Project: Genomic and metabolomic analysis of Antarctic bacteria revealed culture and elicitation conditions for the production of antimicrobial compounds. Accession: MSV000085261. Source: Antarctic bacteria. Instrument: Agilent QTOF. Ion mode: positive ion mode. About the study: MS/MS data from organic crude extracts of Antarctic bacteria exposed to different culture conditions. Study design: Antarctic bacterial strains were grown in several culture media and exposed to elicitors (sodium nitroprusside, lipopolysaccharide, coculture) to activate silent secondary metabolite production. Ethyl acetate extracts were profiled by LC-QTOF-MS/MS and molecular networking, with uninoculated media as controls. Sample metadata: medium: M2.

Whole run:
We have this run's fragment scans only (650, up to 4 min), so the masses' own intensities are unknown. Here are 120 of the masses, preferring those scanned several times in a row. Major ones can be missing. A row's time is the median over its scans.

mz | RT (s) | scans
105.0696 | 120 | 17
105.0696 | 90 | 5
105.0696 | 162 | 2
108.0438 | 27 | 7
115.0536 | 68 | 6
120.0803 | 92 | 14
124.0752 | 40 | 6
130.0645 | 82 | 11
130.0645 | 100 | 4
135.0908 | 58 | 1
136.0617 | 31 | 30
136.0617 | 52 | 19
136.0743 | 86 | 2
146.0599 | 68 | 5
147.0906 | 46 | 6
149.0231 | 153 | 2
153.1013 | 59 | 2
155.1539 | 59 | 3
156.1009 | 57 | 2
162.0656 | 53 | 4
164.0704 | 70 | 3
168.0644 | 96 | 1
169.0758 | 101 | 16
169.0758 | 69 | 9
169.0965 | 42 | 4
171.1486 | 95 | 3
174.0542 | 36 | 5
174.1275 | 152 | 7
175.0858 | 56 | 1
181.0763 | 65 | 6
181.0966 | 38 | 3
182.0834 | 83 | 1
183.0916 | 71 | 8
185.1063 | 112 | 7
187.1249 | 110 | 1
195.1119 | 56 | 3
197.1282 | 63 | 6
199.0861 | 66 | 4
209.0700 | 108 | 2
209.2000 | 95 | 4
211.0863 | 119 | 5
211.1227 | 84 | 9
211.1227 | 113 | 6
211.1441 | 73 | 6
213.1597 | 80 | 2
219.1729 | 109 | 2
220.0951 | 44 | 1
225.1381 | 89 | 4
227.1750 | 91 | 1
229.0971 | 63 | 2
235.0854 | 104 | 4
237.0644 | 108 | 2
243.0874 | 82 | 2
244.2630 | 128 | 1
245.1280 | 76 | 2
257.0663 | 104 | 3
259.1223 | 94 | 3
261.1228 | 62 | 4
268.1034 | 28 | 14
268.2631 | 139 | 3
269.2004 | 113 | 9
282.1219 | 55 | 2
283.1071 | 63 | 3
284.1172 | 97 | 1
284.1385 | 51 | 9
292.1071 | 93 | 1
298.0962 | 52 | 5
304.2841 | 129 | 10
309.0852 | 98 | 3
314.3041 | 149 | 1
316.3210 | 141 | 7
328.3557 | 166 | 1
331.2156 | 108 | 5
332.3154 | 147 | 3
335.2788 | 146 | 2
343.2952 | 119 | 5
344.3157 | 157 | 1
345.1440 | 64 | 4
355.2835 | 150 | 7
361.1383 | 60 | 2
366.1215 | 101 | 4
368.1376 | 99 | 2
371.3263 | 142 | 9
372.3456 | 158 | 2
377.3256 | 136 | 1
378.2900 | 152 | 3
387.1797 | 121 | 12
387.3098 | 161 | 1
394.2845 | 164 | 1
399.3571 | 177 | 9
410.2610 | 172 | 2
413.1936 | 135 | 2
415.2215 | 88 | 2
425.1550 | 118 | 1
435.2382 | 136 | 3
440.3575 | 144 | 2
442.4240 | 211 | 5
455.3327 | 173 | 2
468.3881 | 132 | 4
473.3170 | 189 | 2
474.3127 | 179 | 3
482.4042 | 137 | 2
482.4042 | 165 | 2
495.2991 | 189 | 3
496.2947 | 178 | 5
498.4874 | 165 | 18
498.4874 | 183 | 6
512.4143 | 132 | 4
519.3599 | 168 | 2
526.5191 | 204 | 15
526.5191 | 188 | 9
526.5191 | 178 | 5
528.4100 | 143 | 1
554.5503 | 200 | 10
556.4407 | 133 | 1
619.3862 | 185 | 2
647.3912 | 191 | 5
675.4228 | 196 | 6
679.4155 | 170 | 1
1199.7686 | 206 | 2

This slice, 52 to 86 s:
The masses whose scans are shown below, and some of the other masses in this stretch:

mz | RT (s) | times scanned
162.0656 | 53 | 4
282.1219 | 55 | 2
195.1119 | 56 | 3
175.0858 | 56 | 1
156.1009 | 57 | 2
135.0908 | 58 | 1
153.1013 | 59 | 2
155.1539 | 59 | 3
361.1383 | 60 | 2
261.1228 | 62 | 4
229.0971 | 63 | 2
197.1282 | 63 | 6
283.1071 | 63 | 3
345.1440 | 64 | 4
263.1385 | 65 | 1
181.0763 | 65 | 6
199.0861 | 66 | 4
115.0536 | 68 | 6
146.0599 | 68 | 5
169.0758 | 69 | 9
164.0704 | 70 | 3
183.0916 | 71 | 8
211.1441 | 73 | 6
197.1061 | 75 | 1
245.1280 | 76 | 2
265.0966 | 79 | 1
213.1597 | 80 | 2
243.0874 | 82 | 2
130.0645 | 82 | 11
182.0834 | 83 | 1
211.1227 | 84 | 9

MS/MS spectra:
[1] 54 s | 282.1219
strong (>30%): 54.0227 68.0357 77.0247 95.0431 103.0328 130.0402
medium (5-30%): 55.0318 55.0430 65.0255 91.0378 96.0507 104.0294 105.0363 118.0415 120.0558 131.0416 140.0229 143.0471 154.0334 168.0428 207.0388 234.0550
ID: Ion C16H16N3O2+, likely [M+H]+ of C16H15N3O2; structure open. A better scan would help confirm this.

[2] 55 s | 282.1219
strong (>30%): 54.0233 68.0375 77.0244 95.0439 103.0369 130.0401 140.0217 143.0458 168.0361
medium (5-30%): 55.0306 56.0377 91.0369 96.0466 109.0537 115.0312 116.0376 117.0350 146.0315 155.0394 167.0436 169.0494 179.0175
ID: Composition C16H16N3O2+; not identified further. A better scan would help confirm this. Much of the strong signal is not assigned to this ion.

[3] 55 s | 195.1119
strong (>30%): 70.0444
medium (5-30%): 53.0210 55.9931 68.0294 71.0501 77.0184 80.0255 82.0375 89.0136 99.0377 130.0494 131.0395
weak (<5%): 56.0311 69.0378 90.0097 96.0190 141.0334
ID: Composition C10H15N2O2+; not identified further. A better scan would help confirm this. Much of the strong signal is not assigned to this ion.

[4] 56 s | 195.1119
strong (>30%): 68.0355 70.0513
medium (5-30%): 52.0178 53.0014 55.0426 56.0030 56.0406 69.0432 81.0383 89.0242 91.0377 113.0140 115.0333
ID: Ion C10H15N2O2+, likely [M+H]+ of C10H14N2O2; structure open. A better scan would help confirm this.

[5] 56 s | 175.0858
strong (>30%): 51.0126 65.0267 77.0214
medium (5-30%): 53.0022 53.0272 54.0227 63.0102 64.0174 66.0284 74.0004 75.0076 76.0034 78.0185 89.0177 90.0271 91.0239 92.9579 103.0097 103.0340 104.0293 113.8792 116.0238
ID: Tentative composition C10H11N2O+. A better scan would help confirm this. Much of the strong signal is not assigned to this ion.

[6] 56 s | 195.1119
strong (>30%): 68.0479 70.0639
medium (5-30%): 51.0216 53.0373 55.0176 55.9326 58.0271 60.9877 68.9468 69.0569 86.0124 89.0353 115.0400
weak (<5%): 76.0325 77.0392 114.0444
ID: Assigned ions: 70.0639 C4H8N+, 68.0479 C4H6N+, 55.0176 C3H3O+, 53.0373 C4H5+. Tentatively O=C1C2CCCN2C(=O)C2CCCN12 or a related isomer (C10H14N2O2, [M+H]+).

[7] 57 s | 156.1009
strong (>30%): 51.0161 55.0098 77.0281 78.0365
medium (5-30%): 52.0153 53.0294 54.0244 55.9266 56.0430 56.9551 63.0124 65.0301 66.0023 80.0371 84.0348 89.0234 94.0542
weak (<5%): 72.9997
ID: Tentative composition C8H14NO2+. A better scan would help confirm this. Much of the strong signal is not assigned to this ion.

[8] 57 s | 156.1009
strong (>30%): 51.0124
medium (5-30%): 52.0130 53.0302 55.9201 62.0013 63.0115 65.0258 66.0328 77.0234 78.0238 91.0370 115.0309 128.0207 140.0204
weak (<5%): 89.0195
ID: Tentative composition C8H14NO2+. A better scan would help confirm this. Much of the strong signal is not assigned to this ion.

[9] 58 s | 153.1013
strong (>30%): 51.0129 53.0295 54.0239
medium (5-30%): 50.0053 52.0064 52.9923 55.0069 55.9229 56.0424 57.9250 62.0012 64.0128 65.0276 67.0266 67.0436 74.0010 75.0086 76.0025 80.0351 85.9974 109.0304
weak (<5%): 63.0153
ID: Tentative composition C8H13N2O+. Another ion of the same compound would help confirm this. Much of the strong signal is not assigned to this ion.

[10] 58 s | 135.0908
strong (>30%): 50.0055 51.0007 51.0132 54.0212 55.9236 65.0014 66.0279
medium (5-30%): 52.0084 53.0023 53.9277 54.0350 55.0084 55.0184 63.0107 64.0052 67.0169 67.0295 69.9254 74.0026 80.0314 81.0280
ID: Tentative composition C8H11N2+. A better scan would help confirm this. Much of the strong signal is not assigned to this ion.

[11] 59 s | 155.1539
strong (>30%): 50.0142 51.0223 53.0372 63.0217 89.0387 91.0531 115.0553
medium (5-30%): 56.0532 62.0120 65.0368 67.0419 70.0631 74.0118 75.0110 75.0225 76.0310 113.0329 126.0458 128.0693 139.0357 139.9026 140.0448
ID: Tentative composition C9H19N2+.

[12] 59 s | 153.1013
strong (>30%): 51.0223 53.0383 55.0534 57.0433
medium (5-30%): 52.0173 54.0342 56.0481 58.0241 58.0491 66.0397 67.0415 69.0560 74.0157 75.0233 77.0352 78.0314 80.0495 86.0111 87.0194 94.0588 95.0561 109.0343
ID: Fragments: 80.0495 C5H6N+, 57.0433 C2H5N2+, 55.0534 C4H7+, 53.0383 C4H5+, 52.0173 C3H2N+, 51.0223 C4H3+. Ion C8H13N2O+, likely [M+H]+ of C8H12N2O; structure open.
Possible structures for C8H12N2O [M+H]+ (probability):
  3-hydroxyquinuclidine-3-carbonitrile, N#CC1(O)CN2CCC1CC2: 0.05
  CCc1nc(CO)cnc1C (in silico): 0.04
  CC1=NN2C(=O)CCC2CC1: 0.03
  not listed: 0.88

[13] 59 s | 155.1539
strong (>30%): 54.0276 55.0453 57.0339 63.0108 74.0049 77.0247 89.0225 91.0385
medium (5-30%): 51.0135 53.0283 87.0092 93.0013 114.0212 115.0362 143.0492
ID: Composition C9H19N2+; not identified further. A better scan would help confirm this. Much of the strong signal is not assigned to this ion.

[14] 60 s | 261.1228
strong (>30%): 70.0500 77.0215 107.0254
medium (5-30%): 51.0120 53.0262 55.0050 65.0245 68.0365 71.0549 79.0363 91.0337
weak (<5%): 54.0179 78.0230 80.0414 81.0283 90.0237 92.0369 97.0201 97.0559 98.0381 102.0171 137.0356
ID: Tentative composition C14H17N2O3+. A better scan would help confirm this.

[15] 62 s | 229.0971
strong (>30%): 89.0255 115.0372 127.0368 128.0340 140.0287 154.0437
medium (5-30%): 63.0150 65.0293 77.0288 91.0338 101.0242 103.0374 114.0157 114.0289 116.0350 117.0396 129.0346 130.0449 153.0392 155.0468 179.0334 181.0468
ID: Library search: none. No formula scored well.

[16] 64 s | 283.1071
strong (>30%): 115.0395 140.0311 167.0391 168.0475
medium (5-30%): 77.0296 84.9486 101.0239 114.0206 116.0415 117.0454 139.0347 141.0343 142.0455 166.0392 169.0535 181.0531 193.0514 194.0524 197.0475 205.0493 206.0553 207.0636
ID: Composition C16H15N2O3+; not identified further. A better scan would help confirm this. Much of the strong signal is not assigned to this ion.

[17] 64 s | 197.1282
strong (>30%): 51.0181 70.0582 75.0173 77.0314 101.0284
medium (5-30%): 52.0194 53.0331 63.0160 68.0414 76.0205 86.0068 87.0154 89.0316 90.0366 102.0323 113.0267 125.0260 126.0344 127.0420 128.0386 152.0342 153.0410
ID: Tentative composition C10H17N2O2+. A better scan would help confirm this. Much of the strong signal is not assigned to this ion.

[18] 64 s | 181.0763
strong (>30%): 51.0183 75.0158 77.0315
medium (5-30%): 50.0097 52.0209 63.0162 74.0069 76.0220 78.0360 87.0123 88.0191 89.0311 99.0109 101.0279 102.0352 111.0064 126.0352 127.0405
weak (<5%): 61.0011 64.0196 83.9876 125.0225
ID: Composition C12H9N2+; not identified further. A better scan would help confirm this. Much of the strong signal is not assigned to this ion.

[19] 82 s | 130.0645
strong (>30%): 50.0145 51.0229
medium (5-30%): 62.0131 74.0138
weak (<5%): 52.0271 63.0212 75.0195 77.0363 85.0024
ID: Assigned ions: 63.0212 C5H3+, 51.0229 C4H3+. Level 2: Quinoline | C9H7N | [M+H]+ | c1ccc2ncccc2c1. Class: Organoheterocyclic compounds > Quinolines and derivatives.

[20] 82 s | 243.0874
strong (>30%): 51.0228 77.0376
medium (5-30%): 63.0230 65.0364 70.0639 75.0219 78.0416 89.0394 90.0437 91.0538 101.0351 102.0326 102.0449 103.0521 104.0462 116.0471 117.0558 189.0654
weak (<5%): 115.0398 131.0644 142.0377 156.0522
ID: Diagnostic: 77.0376 phenyl. Formula C12H10N4O2, ion [M+H]+. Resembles lumichrome (Cc1cc2nc3[nH]c(=O)[nH]c(=O)c3nc2cc1C) but not peak for peak; possibly an isomer.

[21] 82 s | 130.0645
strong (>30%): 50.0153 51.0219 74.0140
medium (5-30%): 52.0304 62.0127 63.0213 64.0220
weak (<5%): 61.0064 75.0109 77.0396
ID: Fragments: 77.0396 C6H5+, 63.0213 C5H3+, 51.0219 C4H3+. C9H7N, seen as [M+H]+. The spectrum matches Quinoline, c1ccc2ncccc2c1 (MSI level 2). (Quinolines and derivatives)

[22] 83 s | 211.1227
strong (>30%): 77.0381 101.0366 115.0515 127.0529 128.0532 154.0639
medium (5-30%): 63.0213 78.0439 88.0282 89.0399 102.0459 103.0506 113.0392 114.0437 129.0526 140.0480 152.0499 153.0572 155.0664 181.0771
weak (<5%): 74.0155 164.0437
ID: Assigned ions: 154.0639 C11H8N+, 127.0529 C10H7+, 77.0381 C6H5+. Ion C14H15N2+, likely [M+H]+ of C14H14N2; structure open.
Possible structures for C14H14N2 [M+H]+ (probability):
  1-propyl-9H-pyrido[3,4-b]indole, CCCc1nccc2c1[nH]c1ccccc12: 0.41
  not listed: 0.59

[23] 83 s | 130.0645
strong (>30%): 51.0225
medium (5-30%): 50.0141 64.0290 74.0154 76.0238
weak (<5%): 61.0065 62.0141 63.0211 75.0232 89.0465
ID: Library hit: Quinoline; C9H7N; [M+H]+; c1ccc2ncccc2c1. No standard was run, so an isomer is possible.

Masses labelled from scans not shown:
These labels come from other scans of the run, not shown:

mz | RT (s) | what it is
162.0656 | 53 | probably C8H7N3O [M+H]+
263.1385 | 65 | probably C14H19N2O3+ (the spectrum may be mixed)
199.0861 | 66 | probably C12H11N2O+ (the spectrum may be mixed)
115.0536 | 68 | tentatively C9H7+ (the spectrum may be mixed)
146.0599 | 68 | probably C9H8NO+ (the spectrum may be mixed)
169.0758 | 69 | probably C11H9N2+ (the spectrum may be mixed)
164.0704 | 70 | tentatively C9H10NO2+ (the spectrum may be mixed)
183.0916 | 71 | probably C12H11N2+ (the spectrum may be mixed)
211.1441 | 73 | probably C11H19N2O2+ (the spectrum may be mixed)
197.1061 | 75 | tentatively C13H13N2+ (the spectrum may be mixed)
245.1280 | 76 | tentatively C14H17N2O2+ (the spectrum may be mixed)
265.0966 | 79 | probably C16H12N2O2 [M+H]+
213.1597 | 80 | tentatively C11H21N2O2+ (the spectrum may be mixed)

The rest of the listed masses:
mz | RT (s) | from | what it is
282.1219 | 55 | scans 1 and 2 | probably C16H15N3O2 [M+H]+
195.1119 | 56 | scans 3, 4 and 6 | tentatively O=C1C2CCCN2C(=O)C2CCCN12 or an isomer, C10H14N2O2 [M+H]+
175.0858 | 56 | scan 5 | tentatively C10H11N2O+ (the spectrum may be mixed)
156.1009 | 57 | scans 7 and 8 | tentatively C8H14NO2+ (the spectrum may be mixed)
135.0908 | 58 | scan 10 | tentatively C8H11N2+ (the spectrum may be mixed)
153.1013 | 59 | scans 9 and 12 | probably C8H12N2O [M+H]+
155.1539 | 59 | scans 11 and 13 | tentatively C9H19N2+
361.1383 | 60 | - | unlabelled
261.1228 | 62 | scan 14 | tentatively C14H17N2O3+
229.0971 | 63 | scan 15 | unlabelled
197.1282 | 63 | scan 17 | tentatively C10H17N2O2+ (the spectrum may be mixed)
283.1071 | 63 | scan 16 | probably C16H15N2O3+ (the spectrum may be mixed)
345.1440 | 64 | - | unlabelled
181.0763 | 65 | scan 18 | probably C12H9N2+ (the spectrum may be mixed)
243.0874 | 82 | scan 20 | tentatively lumichrome or an isomer, C12H10N4O2 [M+H]+
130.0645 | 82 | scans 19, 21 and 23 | putatively Quinoline, C9H7N [M+H]+
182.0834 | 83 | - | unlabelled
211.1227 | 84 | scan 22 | probably C14H14N2 [M+H]+